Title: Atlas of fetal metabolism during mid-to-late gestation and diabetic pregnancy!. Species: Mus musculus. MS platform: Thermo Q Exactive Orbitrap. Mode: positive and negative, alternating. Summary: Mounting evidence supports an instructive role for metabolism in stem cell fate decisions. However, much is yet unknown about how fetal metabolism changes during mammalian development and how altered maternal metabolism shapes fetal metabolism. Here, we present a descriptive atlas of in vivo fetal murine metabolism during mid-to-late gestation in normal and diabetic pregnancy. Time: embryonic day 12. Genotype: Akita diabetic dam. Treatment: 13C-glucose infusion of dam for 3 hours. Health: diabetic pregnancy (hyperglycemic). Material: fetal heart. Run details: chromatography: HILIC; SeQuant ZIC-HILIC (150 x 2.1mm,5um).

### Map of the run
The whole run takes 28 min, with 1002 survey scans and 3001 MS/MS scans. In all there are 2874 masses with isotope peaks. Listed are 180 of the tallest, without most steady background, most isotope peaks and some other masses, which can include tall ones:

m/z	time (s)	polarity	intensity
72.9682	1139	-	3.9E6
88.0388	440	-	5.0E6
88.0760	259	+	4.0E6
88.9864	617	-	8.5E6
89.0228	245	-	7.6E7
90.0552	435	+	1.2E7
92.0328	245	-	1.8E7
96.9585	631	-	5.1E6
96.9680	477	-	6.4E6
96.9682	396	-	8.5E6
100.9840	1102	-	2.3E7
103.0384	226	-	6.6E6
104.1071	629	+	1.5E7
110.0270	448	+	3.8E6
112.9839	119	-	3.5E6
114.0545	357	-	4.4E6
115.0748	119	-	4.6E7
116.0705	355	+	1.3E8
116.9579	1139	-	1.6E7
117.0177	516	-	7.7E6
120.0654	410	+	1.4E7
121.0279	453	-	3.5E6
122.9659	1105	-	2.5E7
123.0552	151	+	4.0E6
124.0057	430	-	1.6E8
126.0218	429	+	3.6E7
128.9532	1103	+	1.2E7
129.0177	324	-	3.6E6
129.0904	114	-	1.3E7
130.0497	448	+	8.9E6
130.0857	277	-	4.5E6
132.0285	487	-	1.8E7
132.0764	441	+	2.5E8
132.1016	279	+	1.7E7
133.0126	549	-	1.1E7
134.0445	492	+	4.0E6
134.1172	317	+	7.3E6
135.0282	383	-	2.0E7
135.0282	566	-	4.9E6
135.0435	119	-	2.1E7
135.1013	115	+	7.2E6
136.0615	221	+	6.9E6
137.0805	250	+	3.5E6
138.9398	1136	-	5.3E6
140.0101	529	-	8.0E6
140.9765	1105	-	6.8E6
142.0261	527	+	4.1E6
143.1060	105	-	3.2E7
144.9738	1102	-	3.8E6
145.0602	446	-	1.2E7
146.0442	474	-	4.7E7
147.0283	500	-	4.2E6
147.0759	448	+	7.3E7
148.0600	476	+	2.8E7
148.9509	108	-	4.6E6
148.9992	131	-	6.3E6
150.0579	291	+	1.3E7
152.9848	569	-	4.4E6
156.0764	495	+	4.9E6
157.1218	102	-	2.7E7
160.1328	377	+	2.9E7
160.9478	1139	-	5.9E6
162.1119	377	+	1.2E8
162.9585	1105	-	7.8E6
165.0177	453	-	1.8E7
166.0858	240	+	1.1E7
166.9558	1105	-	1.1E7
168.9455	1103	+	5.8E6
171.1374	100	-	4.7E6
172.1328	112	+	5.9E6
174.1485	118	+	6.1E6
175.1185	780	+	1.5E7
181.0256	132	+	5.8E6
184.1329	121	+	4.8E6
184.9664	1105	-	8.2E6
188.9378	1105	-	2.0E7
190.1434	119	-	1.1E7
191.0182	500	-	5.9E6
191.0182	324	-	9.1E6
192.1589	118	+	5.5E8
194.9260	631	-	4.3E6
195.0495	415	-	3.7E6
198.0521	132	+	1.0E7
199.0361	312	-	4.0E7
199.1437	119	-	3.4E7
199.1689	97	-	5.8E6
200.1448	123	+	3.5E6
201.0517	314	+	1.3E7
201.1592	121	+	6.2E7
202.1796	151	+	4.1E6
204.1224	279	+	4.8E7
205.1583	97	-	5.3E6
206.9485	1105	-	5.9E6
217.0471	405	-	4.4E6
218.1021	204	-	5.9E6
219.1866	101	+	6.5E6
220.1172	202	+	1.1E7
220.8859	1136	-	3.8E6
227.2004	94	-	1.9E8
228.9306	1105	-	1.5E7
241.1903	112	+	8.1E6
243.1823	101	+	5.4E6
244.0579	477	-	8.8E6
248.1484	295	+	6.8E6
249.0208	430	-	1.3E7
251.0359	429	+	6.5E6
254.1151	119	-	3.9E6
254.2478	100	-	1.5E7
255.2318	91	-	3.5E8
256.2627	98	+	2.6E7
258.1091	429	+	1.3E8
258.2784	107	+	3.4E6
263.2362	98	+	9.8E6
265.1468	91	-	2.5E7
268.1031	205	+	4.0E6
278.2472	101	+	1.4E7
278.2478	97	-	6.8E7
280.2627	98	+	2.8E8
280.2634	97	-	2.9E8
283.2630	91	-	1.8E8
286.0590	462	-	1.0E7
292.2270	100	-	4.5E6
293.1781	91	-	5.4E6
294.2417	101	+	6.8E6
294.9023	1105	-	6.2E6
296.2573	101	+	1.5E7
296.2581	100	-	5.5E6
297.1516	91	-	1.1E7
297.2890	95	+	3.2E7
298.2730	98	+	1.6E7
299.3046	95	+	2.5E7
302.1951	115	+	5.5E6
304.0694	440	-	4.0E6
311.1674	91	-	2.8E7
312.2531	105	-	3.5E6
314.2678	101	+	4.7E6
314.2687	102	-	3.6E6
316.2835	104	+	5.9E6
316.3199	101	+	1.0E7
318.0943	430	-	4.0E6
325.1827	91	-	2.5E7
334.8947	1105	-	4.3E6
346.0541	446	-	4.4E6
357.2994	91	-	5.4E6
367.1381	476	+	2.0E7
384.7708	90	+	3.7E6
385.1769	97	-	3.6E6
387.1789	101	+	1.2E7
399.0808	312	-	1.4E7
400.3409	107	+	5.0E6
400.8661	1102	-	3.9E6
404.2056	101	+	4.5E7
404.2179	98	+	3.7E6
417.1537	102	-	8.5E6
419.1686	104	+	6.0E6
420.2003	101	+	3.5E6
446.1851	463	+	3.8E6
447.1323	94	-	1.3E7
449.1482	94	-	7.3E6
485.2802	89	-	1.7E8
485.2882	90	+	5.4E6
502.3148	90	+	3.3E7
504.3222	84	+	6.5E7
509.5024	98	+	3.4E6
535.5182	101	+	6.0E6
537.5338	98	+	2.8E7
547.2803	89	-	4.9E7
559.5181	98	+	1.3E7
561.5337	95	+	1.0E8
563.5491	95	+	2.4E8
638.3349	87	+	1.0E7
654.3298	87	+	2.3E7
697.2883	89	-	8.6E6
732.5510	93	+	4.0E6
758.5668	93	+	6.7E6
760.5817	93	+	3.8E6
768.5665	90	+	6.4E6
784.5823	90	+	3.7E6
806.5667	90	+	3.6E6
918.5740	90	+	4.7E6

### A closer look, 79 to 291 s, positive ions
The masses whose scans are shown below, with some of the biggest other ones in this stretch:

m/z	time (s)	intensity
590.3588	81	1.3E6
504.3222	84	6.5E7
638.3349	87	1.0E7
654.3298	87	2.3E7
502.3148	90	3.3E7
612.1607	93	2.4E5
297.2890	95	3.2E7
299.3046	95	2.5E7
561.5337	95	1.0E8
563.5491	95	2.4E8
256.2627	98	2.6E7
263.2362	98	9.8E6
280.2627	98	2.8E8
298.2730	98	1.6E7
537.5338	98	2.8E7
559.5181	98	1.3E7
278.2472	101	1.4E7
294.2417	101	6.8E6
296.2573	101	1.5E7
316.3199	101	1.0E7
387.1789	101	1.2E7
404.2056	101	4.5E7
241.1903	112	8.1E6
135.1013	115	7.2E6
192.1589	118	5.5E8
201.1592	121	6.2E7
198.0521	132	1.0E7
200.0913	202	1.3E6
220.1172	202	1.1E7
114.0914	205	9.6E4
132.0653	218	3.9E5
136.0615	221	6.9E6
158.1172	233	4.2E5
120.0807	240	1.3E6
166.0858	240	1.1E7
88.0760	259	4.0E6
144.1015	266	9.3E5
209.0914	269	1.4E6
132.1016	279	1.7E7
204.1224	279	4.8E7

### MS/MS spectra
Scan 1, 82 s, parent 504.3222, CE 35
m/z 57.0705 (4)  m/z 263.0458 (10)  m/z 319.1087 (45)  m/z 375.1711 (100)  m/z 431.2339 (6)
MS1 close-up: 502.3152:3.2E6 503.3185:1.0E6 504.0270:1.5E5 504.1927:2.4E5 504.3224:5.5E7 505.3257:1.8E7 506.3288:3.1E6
Tentatively CC(C)(C)c1cc2c(c(C(C)(C)C)c1)OP(=O)(O)Oc1c(cc(C(C)(C)C)cc1C(C)(C)C)C2 (C29H43O4P, [M+NH4]+).
Possible structures for C29H43O4P [M+NH4]+ (probability):
- CC(C)(C)c1cc2c(c(C(C)(C)C)c1)OP(=O)(O)Oc1c(cc(C(C)(C)C)cc1C(C)(C)C)C2 (0.62)
- other (0.38)
Peak formulas, by exact mass:
- 57.0705 C4H9+
- 263.0458 C13H12O4P+
- 319.1087 C17H20O4P+
- 375.1711 C21H28O4P+
- 431.2339 C25H36O4P+ loss of C4H11N

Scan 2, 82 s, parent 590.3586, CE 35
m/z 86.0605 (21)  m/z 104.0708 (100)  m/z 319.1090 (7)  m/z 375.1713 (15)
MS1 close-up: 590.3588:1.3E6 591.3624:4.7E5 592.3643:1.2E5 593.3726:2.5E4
Low-mass fragments fit 104.0708 C4H10NO2+, 86.0605 C4H8NO+. Formula: undetermined. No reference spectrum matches.

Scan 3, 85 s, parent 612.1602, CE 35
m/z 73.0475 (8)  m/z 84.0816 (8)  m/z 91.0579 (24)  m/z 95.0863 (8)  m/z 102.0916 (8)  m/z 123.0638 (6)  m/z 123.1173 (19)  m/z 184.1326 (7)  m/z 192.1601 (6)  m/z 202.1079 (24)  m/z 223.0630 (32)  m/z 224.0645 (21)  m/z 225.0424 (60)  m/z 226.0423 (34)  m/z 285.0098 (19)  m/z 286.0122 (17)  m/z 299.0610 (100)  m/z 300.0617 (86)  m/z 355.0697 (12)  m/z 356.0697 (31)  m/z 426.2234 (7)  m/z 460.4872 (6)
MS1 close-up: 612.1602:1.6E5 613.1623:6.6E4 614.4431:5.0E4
Likely siloxane background ion.

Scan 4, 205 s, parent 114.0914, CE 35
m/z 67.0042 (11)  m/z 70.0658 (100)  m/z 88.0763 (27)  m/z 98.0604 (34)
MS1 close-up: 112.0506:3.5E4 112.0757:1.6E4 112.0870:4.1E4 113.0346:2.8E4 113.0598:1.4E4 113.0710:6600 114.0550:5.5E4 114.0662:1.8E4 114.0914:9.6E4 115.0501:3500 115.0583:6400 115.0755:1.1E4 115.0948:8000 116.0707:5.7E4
Composition C6H12NO+; not identified further.
Possible structures for C6H11NO [M+H]+ (probability):
- 2,4,5-trimethyl-2,5-dihydro-1,3-oxazole, CC1=NC(C)OC1C (0.14)
- other (0.86)
Peak formulas, by exact mass:
- 70.0658 C4H8N+ loss of C2H4O
- 88.0763 C4H10NO+ loss of C2H2
- 98.0604 C5H8NO+ loss of CH4

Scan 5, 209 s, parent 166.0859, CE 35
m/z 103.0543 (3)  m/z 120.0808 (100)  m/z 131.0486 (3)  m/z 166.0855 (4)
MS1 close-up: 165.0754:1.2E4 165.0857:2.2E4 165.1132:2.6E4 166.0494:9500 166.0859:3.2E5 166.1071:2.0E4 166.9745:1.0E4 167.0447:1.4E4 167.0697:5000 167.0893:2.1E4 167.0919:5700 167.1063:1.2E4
[M+H]+ of C9H11NO2: Phenylalanine, NC(Cc1ccccc1)C(=O)O. Likely class: Carboxylic acids and derivatives.
Possible structures for C9H11NO2 [M+H]+ (probability):
- Phenylalanine, NC(Cc1ccccc1)C(=O)O (0.94)
- other (0.06)
Peak formulas, by exact mass:
- 120.0808 C8H10N+ phenylalanine immonium
- 166.0855 C9H12NO2+ precursor

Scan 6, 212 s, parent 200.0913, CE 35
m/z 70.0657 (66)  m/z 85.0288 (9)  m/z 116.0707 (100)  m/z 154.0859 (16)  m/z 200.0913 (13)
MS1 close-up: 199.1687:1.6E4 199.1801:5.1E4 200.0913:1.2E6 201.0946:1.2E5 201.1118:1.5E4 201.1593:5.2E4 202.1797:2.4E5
Ion C9H14NO4+, likely [M+H]+ of C9H13NO4; structure open. Likely class: Carboxylic acids and derivatives.
Possible structures for C9H13NO4 [M+H]+ (probability):
- 1-(3-oxobutanoyl)pyrrolidine-2-carboxylic acid, CC(=O)CC(=O)N1CCCC1C(=O)O (in silico) (0.14)
- 1-(4-oxobutanoyl)pyrrolidine-2-carboxylic acid, O=CCCC(=O)N1CCCC1C(=O)O (0.06)
- (2-oxo-2-pyrrolidin-2-ylacetyl) propanoate, CCC(=O)OC(=O)C(=O)C1CCCN1 (0.06)
- other (0.74)
Peak formulas, by exact mass:
- 70.0657 C4H8N+
- 85.0288 C4H5O2+
- 116.0707 C5H10NO2+ loss of C4H4O2
- 154.0859 C8H12NO2+ loss of CH2O2
- 200.0913 C9H14NO4+ precursor

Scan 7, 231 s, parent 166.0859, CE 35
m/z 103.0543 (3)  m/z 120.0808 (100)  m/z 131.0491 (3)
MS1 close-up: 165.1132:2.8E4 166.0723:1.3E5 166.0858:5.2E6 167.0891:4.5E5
[M+H]+ of C9H11NO2: Phenylalanine, NC(Cc1ccccc1)C(=O)O. Likely class: Carboxylic acids and derivatives.
Possible structures for C9H11NO2 [M+H]+ (probability):
- Phenylalanine, NC(Cc1ccccc1)C(=O)O (0.94)
- other (0.06)
Peak formulas, by exact mass:
- 120.0808 C8H10N+ phenylalanine immonium

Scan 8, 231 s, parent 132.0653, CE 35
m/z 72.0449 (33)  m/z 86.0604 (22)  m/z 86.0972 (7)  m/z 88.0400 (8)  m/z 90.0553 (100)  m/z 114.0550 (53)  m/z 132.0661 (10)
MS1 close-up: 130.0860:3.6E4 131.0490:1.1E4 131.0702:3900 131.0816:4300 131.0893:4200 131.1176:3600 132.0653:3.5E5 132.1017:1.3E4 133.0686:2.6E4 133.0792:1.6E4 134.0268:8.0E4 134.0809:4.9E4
Ion C5H10NO3+, likely [M+H]+ of C5H9NO3; structure open. Likely class: Carboxylic acids and derivatives.
Possible structures for C5H9NO3 [M+H]+ (probability):
- N-Acetyl-beta-alanine, CC(=O)NCCC(=O)O (0.43)
- N-acetylalanine, CC(=O)NC(C)C(=O)O (0.14)
- other (0.43)
Peak formulas, by exact mass:
- 72.0449 C3H6NO+ loss of C2H4O2
- 86.0604 C4H8NO+ loss of CH2O2
- 88.0400 C3H6NO2+ loss of C2H4O
- 90.0553 C3H8NO2+ loss of C2H2O
- 114.0550 C5H8NO2+ loss of H2O
- 132.0661 C5H10NO3+ precursor

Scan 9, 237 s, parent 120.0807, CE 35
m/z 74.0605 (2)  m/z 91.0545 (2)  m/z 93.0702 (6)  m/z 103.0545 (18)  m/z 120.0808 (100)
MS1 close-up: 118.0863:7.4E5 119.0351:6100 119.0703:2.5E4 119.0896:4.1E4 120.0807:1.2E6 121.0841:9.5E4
This mass peaks at the same time as that of scan 5, whose fragments include this mass, so it may be a piece formed before the scan. Without that clue: Composition C8H10N+; not identified further.
Peak formulas, by exact mass:
- 91.0545 C7H7+ loss of CH3N
- 93.0702 C7H9+ loss of HCN
- 103.0545 C8H7+ loss of NH3
- 120.0808 C8H10N+ precursor

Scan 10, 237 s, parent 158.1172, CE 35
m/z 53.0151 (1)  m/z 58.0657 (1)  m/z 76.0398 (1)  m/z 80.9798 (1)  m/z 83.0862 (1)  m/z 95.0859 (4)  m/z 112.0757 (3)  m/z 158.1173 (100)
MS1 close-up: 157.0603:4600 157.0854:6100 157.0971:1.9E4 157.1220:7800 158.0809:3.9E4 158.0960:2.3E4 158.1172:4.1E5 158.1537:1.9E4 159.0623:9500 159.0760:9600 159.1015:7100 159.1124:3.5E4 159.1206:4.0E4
Composition C8H16NO2+; not identified further.
Peak formulas, by exact mass:
- 58.0657 C3H8N+
- 76.0398 C2H6NO2+ loss of C6H10
- 83.0862 C6H11+ loss of C2H5NO2
- 95.0859 C7H11+ loss of CH5NO2
- 112.0757 C6H10NO+ loss of C2H6O
- 158.1173 C8H16NO2+ precursor

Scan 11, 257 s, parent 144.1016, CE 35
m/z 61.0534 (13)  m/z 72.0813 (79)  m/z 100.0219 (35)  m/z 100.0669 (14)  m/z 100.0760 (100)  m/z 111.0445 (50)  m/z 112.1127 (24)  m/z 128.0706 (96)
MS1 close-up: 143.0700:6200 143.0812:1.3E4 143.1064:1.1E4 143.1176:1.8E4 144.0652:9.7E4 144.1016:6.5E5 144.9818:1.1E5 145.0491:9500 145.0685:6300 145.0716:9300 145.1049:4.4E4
Composition C7H14NO2+; not identified further.
Peak formulas, by exact mass:
- 72.0813 C4H10N+ loss of C3H4O2
- 100.0760 C5H10NO+ loss of C2H4O
- 128.0706 C6H10NO2+ loss of CH4

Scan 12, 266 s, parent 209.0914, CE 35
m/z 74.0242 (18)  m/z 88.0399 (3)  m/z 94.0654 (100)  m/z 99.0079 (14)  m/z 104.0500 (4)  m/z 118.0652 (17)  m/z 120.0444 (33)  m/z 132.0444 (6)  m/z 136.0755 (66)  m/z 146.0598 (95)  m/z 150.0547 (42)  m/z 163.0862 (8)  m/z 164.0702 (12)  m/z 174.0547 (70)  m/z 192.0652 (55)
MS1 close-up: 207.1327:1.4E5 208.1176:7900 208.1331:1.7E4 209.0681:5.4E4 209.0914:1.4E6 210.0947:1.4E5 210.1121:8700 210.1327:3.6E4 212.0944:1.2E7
Putatively Kynurenine (C10H12N2O3, [M+H]+): Nc1ccccc1C(=O)CC(N)C(=O)O.
Peak formulas, by exact mass:
- 74.0242 C2H4NO2+
- 88.0399 C3H6NO2+
- 94.0654 C6H8N+
- 99.0079 C4H3O3+
- 104.0500 C7H6N+
- 118.0652 C8H8N+ loss of C2H5NO3
- 120.0444 C7H6NO+ loss of C3H7NO2
- 132.0444 C8H6NO+ loss of C2H7NO2
- 136.0755 C8H10NO+ loss of C2H3NO2
- 146.0598 C9H8NO+ loss of CH5NO2
- 150.0547 C8H8NO2+ loss of C2H5NO
- 163.0862 C9H11N2O+ loss of CH2O2
- 164.0702 C9H10NO2+ loss of CH3NO
- 174.0547 C10H8NO2+ loss of H2O + NH3
- 192.0652 C10H10NO3+ loss of NH3

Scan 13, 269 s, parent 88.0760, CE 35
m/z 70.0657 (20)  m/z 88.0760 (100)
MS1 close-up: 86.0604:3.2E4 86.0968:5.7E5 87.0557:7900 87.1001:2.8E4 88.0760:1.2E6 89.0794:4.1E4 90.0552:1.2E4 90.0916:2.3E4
Ion C4H10NO+, likely [M+H]+ of C4H9NO; structure open.
Possible structures (probability):
- 2-(1-Aziridinyl)ethanol, OCCN1CC1 as [M+H]+ (0.18)
- Morpholine, C1COCCN1 as [M+H]+ (0.06)
- Diethanolamine, OCCNCCO as [M+H-H2O]+ (0.05)
- pyrrolidin-3-ol, OC1CCNC1 as [M+H]+ (0.04)
- other (0.67)
Peak formulas, by exact mass:
- 70.0657 C4H8N+ loss of H2O
- 88.0760 C4H10NO+ precursor

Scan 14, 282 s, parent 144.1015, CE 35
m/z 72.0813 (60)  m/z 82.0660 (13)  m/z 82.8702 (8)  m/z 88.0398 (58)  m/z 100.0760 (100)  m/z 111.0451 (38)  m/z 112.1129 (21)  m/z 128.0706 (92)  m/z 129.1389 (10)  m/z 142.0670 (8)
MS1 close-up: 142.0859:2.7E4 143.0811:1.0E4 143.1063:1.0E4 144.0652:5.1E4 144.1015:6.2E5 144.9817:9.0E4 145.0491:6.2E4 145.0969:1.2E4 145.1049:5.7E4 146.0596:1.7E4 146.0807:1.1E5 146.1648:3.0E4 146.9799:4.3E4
Composition C7H14NO2+; not identified further.
Peak formulas, by exact mass:
- 72.0813 C4H10N+ loss of C3H4O2
- 82.0660 C5H8N+ loss of C2H6O2
- 88.0398 C3H6NO2+ loss of C4H8
- 100.0760 C5H10NO+ loss of C2H4O
- 128.0706 C6H10NO2+ loss of CH4

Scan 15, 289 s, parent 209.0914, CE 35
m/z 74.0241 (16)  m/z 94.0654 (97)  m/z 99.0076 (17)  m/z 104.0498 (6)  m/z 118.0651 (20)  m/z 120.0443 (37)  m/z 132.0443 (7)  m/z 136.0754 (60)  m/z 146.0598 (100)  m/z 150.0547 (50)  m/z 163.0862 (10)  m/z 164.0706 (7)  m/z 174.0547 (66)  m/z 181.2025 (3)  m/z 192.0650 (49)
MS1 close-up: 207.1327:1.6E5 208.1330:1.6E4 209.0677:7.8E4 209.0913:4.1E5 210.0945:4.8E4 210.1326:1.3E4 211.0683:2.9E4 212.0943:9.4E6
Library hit: Kynurenine; C10H12N2O3; [M+H]+; Nc1ccccc1C(=O)CC(N)C(=O)O. Regioisomers cannot be ruled out by MS2. (Organic oxygen compounds / Organooxygen compounds).
Peak formulas, by exact mass:
- 74.0241 C2H4NO2+
- 94.0654 C6H8N+
- 99.0076 C4H3O3+
- 104.0498 C7H6N+
- 118.0651 C8H8N+ loss of C2H5NO3
- 120.0443 C7H6NO+ loss of C3H7NO2
- 132.0443 C8H6NO+ loss of C2H7NO2
- 136.0754 C8H10NO+ loss of C2H3NO2
- 146.0598 C9H8NO+ loss of CH5NO2
- 150.0547 C8H8NO2+ loss of C2H5NO
- 163.0862 C9H11N2O+ loss of CH2O2
- 164.0706 C9H10NO2+ loss of CH3NO
- 174.0547 C10H8NO2+ loss of H2O + NH3
- 192.0650 C10H10NO3+ loss of NH3

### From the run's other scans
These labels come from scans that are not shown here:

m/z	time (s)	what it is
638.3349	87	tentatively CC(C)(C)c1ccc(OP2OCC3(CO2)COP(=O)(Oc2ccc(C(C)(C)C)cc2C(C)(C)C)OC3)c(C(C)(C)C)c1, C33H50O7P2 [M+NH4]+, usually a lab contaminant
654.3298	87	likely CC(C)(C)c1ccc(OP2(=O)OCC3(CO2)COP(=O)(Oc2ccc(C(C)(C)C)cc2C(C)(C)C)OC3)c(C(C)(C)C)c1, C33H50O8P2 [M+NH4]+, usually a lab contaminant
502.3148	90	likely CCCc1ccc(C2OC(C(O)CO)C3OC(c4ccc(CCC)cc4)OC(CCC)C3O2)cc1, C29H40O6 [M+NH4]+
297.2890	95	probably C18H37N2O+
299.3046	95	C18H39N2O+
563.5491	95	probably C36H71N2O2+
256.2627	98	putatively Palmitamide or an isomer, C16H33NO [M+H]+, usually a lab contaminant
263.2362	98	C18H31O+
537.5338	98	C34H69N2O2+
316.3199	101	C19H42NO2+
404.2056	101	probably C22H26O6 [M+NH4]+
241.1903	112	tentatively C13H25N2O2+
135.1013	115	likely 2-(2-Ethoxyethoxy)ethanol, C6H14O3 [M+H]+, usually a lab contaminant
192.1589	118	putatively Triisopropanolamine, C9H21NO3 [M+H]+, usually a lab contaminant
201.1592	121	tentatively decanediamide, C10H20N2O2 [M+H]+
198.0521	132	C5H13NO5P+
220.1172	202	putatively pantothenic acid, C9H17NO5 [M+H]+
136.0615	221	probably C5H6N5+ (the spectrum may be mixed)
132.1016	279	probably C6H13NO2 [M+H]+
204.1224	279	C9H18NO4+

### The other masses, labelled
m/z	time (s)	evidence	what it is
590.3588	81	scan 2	unlabelled
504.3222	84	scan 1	tentatively CC(C)(C)c1cc2c(c(C(C)(C)C)c1)OP(=O)(O)Oc1c(cc(C(C)(C)C)cc1C(C)(C)C)C2, C29H43O4P [M+NH4]+, usually a lab contaminant
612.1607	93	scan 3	probably a siloxane background ion
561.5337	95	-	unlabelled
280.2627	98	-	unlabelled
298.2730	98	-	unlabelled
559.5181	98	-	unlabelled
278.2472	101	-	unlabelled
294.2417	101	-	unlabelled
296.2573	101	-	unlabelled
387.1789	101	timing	probably [M+H]+ of the molecule that gives 404.2056 (C22H26O6)
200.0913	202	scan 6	probably C9H13NO4 [M+H]+
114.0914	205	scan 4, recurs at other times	C6H12NO+ (perhaps background, or a peak's tail)
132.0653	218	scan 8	probably C5H9NO3 [M+H]+
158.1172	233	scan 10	C8H16NO2+
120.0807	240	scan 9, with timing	C8H10N+, probably an in-source fragment of the molecule that gives 166.0858 (Phenylalanine)
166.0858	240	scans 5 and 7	Phenylalanine, C9H11NO2 [M+H]+
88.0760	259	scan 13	probably C4H9NO [M+H]+
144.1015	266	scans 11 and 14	C7H14NO2+
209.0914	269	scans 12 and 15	putatively Kynurenine, C10H12N2O3 [M+H]+

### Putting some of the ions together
- At 101 s, 2 masses probably come from one molecule, C22H26O6: 404.2056 [M+NH4]+ and 387.1789 [M+H]+.
- At 240 s, 2 masses probably come from one molecule, Phenylalanine (C9H11NO2): 166.0858 [M+H]+ and 120.0807 fragment.